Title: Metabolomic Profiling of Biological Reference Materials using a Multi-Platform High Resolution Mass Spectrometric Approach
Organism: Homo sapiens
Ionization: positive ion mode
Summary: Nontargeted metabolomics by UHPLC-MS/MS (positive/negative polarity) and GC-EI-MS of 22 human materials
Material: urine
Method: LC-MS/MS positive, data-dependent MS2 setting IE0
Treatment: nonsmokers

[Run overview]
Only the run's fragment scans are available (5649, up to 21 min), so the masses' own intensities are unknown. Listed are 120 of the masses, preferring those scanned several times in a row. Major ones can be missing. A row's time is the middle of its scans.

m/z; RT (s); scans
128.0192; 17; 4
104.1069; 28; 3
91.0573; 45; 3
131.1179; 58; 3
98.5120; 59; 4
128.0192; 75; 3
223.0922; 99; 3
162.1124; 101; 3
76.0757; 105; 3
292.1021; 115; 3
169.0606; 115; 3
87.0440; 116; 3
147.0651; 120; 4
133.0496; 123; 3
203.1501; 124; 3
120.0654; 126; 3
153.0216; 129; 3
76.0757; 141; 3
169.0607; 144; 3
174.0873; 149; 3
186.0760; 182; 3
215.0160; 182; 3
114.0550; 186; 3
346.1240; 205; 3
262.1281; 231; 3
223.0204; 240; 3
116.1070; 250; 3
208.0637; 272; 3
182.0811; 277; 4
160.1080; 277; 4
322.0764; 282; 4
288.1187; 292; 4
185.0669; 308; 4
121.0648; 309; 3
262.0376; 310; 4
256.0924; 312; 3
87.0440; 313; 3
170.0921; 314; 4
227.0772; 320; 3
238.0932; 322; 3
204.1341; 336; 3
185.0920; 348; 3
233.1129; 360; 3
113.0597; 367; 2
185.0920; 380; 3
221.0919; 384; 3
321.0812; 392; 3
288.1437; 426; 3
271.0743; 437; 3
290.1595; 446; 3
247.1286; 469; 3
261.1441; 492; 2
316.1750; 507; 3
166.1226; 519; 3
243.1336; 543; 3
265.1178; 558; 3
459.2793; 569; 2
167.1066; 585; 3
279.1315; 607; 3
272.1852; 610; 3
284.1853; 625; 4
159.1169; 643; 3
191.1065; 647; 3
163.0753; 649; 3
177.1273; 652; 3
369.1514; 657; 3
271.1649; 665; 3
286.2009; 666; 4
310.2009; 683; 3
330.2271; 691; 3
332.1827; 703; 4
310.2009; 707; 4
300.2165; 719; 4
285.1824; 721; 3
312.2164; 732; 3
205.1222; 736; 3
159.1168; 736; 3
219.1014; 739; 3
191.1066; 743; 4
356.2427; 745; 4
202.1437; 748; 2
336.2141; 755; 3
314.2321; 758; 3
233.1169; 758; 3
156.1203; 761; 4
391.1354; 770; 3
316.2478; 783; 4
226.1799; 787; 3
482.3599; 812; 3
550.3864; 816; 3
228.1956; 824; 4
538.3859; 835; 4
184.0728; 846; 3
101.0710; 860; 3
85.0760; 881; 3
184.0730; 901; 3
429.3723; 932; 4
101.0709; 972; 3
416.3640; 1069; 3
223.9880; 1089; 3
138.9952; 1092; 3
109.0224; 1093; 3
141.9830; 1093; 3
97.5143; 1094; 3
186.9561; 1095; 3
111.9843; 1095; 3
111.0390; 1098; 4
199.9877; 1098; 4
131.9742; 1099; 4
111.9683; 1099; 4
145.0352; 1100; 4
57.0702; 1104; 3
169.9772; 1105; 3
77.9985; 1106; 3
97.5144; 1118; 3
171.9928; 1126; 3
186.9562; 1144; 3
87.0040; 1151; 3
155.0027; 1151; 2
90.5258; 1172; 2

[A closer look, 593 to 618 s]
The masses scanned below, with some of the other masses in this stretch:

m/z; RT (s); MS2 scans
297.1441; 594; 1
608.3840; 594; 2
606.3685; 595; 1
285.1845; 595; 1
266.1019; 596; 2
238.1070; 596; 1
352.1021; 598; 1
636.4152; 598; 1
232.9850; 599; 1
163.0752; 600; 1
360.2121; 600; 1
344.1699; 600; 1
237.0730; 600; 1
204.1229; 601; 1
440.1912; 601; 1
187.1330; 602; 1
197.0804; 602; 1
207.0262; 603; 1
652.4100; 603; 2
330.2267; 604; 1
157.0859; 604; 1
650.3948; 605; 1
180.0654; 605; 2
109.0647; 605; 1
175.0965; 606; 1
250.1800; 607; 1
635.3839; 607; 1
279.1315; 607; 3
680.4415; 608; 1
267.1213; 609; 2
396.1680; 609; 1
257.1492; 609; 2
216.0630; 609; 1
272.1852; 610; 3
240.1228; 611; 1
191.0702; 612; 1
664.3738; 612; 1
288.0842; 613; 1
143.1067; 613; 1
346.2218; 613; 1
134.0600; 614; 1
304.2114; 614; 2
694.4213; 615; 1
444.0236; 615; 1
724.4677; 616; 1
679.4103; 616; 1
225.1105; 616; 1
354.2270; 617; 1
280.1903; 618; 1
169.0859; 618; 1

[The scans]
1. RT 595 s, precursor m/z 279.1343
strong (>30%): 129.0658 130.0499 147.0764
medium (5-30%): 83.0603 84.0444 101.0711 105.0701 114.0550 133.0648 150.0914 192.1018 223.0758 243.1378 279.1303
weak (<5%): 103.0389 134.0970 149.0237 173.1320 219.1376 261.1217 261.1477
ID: Composition C14H19N2O4+; not identified further. Likely class: Carboxylic acids and derivatives.
Annotated peaks: m/z 83.0603 C4H7N2+; m/z 84.0444 C4H6NO+; m/z 101.0711 C4H9N2O+; m/z 103.0389 C4H7O3+; m/z 105.0701 C8H9+; m/z 114.0550 C5H8NO2+; m/z 129.0658 C5H9N2O2+; m/z 130.0499 C5H8NO3+; m/z 133.0648 C9H9O+; m/z 134.0970 C9H12N+; m/z 147.0764 C5H11N2O3+; m/z 149.0237 C8H5O3+; m/z 150.0914 C9H12NO+; m/z 192.1018 C11H14NO2+ loss of C3H5NO2

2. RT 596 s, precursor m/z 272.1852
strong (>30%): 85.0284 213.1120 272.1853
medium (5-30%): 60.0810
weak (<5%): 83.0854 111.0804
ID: CAR 7:1, C14H25NO4, [M+H]+; acylcarnitine by its class-specific fragments.
Annotated peaks: m/z 60.0810 C3H10N+; m/z 83.0854 C6H11+; m/z 85.0284 C4H5O2+; m/z 111.0804 C7H11O+; m/z 213.1120 C11H17O4+ loss of C3H9N; m/z 272.1853 C14H26NO4+ precursor

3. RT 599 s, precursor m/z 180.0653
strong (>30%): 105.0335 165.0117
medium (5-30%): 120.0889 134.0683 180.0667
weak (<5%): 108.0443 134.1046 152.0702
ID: Composition C9H10NO3+; not identified further.

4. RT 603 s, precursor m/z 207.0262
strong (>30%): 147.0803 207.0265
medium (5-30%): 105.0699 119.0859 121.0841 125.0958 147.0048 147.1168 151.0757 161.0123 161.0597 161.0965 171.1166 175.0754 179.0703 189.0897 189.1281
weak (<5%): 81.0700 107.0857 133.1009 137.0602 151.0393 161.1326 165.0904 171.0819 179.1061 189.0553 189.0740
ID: Neutral losses: C2H4O2 to 147.0048. Formula: undetermined. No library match.

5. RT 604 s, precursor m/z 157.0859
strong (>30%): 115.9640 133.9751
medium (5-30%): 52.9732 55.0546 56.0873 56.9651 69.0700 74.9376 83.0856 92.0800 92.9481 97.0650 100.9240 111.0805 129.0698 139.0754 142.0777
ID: Tentative composition C8H13O3+. This scan alone may not settle the call. Some main peaks are unassigned, so the spectrum may be mixed.

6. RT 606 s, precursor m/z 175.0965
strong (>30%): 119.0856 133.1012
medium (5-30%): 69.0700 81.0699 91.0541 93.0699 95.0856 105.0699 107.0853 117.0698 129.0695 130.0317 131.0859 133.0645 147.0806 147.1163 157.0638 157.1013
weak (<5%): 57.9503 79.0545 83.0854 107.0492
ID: Tentative composition C8H15O4+. May be an in-source fragment.

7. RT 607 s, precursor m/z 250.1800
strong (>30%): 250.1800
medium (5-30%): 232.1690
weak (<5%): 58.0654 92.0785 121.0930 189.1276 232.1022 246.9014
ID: C15H24NO2+; most likely C15H23NO2 as [M+H]+. No structure assigned.
Structure candidates for C15H23NO2 [M+H]+, most likely first: 0.47 N,O-Desmethyltramadol, CN(C)CC1CCCCC1(O)c1cccc(O)c1; 0.06 N-Desmethyltramadol, CNCC1CCCCC1(O)c1cccc(OC)c1; 0.03 Nupharolutine, CC1CCC(c2ccoc2)N2CC(C)(O)CCC12; 0.44 not listed
Annotated peaks: m/z 58.0654 C3H8N+; m/z 189.1276 C13H17O+ loss of C2H7NO; m/z 232.1690 C15H22NO+ loss of H2O; m/z 250.1800 C15H24NO2+ precursor

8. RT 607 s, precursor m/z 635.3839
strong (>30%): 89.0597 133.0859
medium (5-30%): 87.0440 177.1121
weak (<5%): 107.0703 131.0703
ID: Likely HO-PEG14-OH, OCCOCCOCCOCCOCCOCCOCCOCCOCCOCCOCCOCCOCCOCCO (C28H58O15, [M+H]+). Likely class: Organooxygen compounds.
Structure candidates for C28H58O15 [M+H]+, most likely first: 0.83 HO-PEG14-OH, OCCOCCOCCOCCOCCOCCOCCOCCOCCOCCOCCOCCOCCOCCO; 0.17 not listed
Annotated peaks: m/z 87.0440 C4H7O2+; m/z 89.0597 C4H9O2+ from *CCOCCO; m/z 131.0703 C6H11O3+; m/z 133.0859 C6H13O3+ from *CCOCCOCCO; m/z 177.1121 C8H17O4+ from *CCOCCOCCOCCO

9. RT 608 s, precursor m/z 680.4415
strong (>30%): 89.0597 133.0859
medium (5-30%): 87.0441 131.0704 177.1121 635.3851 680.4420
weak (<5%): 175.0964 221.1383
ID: C30H66NO15+; most likely C30H62O15 as [M+NH4]+. No structure assigned.
Structure candidates for C30H62O15 [M+NH4]+, most likely first: 0.43 CCOCCOCCOCCOCCOCCOCCOCCOCCOCCOCCOCCOCCOCCOCCO; 0.17 OCCOCCOCCOCCOCCOCCOCCCCOCCOCCOCCOCCOCCOCCOCCO; 0.40 not listed
Annotated peaks: m/z 87.0441 C4H7O2+; m/z 89.0597 C4H9O2+; m/z 131.0704 C6H11O3+; m/z 133.0859 C6H13O3+; m/z 177.1121 C8H17O4+; m/z 221.1383 C10H21O5+; m/z 635.3851 C28H59O15+ loss of C2H7N; m/z 680.4420 C30H66NO15+ precursor

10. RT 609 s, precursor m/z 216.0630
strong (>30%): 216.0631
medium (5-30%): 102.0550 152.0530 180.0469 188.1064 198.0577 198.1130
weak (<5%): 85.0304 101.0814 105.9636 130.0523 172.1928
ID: Tentative composition C10H11NNaO3+. Another ion of the same compound would help confirm this.

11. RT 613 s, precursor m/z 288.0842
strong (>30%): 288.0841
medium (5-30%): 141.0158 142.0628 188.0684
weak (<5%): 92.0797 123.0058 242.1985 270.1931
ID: Likely N-succinyl-phenylalanine, O=C(O)CCC(=O)NC(Cc1ccccc1)C(=O)O (C13H15NO5, [M+Na]+). Likely class: Carboxylic acids and derivatives.
Structure candidates for C13H15NO5 [M+Na]+, most likely first: 0.79 N-succinyl-phenylalanine, O=C(O)CCC(=O)NC(Cc1ccccc1)C(=O)O; 0.21 not listed
Annotated peaks: m/z 123.0058 C4H4NaO3+; m/z 141.0158 C4H6NaO4+; m/z 142.0628 C8H9NNa+; m/z 188.0684 C9H11NNaO2+; m/z 288.0841 C13H15NNaO5+ precursor

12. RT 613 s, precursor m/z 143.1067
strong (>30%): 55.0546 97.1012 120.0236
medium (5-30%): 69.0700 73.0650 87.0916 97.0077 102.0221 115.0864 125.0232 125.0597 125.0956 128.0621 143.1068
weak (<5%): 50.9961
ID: C8H15O2+; most likely C8H14O2 as [M+H]+. No structure assigned.
Structure candidates for C8H14O2 [M+H]+, most likely first: 0.06 Cyclohexyl acetate, CC(=O)OC1CCCCC1; 0.05 Cyclohexylacetic acid, O=C(O)CC1CCCCC1; 0.05 3-Hexenyl acetate, CCC=CCCOC(C)=O; 0.84 not listed
Annotated peaks: m/z 55.0546 C4H7+ loss of C4H8O2; m/z 69.0700 C5H9+ loss of C3H6O2; m/z 73.0650 C4H9O+ loss of C4H6O; m/z 97.1012 C7H13+ loss of CH2O2; m/z 125.0956 C8H13O+ loss of H2O; m/z 143.1068 C8H15O2+ precursor

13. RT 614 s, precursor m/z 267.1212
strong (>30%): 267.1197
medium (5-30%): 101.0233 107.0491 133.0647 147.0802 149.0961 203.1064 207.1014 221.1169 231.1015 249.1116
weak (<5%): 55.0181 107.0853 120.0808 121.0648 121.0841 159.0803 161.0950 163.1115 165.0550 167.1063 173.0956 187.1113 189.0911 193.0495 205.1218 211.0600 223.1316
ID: Neutral losses: H2O to 249.1116, CH2O2 to 221.1169, C2H4O2 to 207.1014, CH2O2 + H2O to 203.1064. Low-mass fragments fit 163.1115 C11H15O+, 149.0961 C10H13O+, 121.0648 C8H9O+, 120.0808 C8H10N+, 107.0853 C8H11+, 107.0491 C7H7O+, 101.0233 C4H5O3+, 55.0181 C3H3O+. Formula candidates: C9H20ClN4O3+ 0.08. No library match.

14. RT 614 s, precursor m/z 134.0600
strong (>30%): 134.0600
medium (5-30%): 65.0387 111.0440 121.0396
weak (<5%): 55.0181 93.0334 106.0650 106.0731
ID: Composition C8H8NO+; not identified further.

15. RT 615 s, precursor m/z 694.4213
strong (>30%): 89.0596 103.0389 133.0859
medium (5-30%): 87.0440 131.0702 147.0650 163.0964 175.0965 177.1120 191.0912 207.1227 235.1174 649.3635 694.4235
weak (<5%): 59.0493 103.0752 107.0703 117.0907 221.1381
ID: C30H64NO16+; most likely C30H60O16 as [M+NH4]+. No structure assigned.
Annotated peaks: m/z 87.0440 C4H7O2+; m/z 89.0596 C4H9O2+; m/z 103.0389 C4H7O3+; m/z 131.0702 C6H11O3+; m/z 133.0859 C6H13O3+; m/z 147.0650 C6H11O4+; m/z 163.0964 C7H15O4+; m/z 175.0965 C8H15O4+; m/z 177.1120 C8H17O4+; m/z 191.0912 C8H15O5+; m/z 207.1227 C9H19O5+; m/z 221.1381 C10H21O5+; m/z 235.1174 C10H19O6+; m/z 649.3635 C28H57O16+ loss of C2H7N; m/z 694.4235 C30H64NO16+ precursor

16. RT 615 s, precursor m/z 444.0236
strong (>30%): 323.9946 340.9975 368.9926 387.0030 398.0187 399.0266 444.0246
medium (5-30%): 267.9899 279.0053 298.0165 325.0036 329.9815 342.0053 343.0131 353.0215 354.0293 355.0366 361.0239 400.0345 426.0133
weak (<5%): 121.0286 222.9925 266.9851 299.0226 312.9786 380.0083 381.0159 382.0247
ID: Neutral losses: H2O to 426.0133, CO2 to 400.0345, CH2O2 to 398.0187, C2H5NO2 to 368.9926. Formula candidates: C18H16Cl2NO8+ 0.58. Top candidate: [M+H]+ of C18H15Cl2NO8. Assuming C18H16Cl2NO8+: assigned ions: 426.0133 C18H14Cl2NO7+, 400.0345 C17H16Cl2NO6+, 398.0187 C17H14Cl2NO6+, 387.0030 C16H13Cl2O7+, 382.0247 C17H14Cl2NO5+, 380.0083 C17H12Cl2NO5+, 368.9926 C16H11Cl2O6+, 361.0239 C15H15Cl2O6+, 354.0293 C16H14Cl2NO4+, 343.0131 C15H13Cl2O5+, 340.9975 C15H11Cl2O5+, 325.0036 C15H11Cl2O4+, 299.0226 C14H13Cl2O3+, 279.0053 C13H8ClO5+, 222.9925 C8H9Cl2O3+, 121.0286 C7H5O2+. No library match.

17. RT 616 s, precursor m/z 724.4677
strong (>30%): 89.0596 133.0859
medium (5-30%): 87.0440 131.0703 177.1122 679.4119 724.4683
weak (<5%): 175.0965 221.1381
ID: Tentative composition C32H70NO16+.
Structure candidates for C32H66O16 [M+NH4]+, most likely first: 0.11 OCCOCCOCCOCCOCCOCCOCCOCCCCOCCOCCOCCOCCOCCOCCOCCO (in silico); 0.04 CCOCCOCCOCCOCCOCCOCCOCCOCCOCCOCCOCCOCCOCCOCCOCCO; 0.85 not listed
Annotated peaks: m/z 87.0440 C4H7O2+; m/z 89.0596 C4H9O2+; m/z 131.0703 C6H11O3+; m/z 133.0859 C6H13O3+; m/z 177.1122 C8H17O4+; m/z 679.4119 C30H63O16+ loss of C2H7N; m/z 724.4683 C32H70NO16+ precursor

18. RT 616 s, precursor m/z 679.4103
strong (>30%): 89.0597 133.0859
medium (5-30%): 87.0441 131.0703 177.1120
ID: Likely HO-PEG15-OH, OCCOCCOCCOCCOCCOCCOCCOCCOCCOCCOCCOCCOCCOCCOCCO (C30H62O16, [M+H]+). Likely class: Organooxygen compounds.
Structure candidates for C30H62O16 [M+H]+, most likely first: 0.86 HO-PEG15-OH, OCCOCCOCCOCCOCCOCCOCCOCCOCCOCCOCCOCCOCCOCCOCCO; 0.14 not listed
Annotated peaks: m/z 87.0441 C4H7O2+; m/z 89.0597 C4H9O2+ from *CCOCCO; m/z 131.0703 C6H11O3+; m/z 133.0859 C6H13O3+ from *CCOCCOCCO; m/z 177.1120 C8H17O4+ from *CCOCCOCCOCCO

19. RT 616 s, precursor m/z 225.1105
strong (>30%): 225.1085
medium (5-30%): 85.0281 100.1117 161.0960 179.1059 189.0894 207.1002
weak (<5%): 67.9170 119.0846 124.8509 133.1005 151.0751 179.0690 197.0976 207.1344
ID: Neutral losses: H2O to 207.1002, 2 H2O to 189.0894, CH2O2 to 179.1059, C2H6O to 179.0690. Low-mass fragments fit 85.0281 C4H5O2+. Formula: undetermined. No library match.

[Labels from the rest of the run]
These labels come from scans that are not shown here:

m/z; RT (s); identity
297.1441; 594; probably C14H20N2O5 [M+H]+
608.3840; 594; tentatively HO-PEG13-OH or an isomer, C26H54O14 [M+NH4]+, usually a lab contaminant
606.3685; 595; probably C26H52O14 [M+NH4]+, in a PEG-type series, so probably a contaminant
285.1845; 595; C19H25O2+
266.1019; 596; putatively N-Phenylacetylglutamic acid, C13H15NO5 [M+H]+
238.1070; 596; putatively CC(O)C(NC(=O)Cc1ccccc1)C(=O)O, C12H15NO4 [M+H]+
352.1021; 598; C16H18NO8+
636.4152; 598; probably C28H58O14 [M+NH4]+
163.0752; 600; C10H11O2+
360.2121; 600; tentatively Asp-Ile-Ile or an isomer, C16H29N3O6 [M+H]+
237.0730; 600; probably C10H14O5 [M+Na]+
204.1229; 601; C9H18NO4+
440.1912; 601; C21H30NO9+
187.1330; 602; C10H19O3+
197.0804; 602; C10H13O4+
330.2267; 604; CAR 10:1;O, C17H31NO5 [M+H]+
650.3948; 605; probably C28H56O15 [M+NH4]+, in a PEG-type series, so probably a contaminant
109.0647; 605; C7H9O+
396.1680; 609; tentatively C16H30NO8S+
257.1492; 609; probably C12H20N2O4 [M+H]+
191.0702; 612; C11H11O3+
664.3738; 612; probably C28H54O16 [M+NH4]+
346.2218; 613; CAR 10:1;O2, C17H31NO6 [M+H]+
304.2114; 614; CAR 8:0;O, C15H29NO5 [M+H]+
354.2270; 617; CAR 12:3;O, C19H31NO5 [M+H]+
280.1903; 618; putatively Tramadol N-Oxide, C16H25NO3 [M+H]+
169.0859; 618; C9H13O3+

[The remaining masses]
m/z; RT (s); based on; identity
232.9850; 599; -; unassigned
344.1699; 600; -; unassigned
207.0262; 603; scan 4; unassigned
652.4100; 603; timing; probably [M+NH4]+ of the molecule that gives 635.3839 (likely HO-PEG14-OH), usually a lab contaminant
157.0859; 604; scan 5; tentatively C8H13O3+ (the spectrum may be mixed)
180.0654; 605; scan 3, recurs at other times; probably C9H10NO3+ (perhaps background, or a peak's tail)
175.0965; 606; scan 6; tentatively C8H15O4+
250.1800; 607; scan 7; probably C15H23NO2 [M+H]+
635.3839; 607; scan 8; likely HO-PEG14-OH, C28H58O15 [M+H]+, usually a lab contaminant
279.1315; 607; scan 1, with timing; C14H19N2O4+, though it may just be [M+Na]+ of the molecule that gives 257.1492 (C12H20N2O4)
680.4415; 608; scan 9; probably C30H62O15 [M+NH4]+
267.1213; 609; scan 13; unassigned
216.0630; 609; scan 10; tentatively C10H11NNaO3+
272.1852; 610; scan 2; CAR 7:1, C14H25NO4 [M+H]+
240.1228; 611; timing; probably [M+H-NH3]+ of the molecule that gives 257.1492 (C12H20N2O4)
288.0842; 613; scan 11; likely N-succinyl-phenylalanine, C13H15NO5 [M+Na]+
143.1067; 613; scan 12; probably C8H14O2 [M+H]+
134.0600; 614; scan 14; probably C8H8NO+
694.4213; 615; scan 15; probably C30H60O16 [M+NH4]+
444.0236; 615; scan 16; unassigned
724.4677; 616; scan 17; tentatively C32H70NO16+
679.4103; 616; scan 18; likely HO-PEG15-OH, C30H62O16 [M+H]+, usually a lab contaminant
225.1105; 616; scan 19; unassigned

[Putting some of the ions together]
- At 607 s, 2 masses probably come from one molecule, likely HO-PEG14-OH (C28H58O15), usually a lab contaminant: 635.3839 [M+H]+ and 652.4100 [M+NH4]+.
- At 609 s, 2 masses probably come from one molecule, C12H20N2O4: 257.1492 [M+H]+ and 240.1228 [M+H-NH3]+.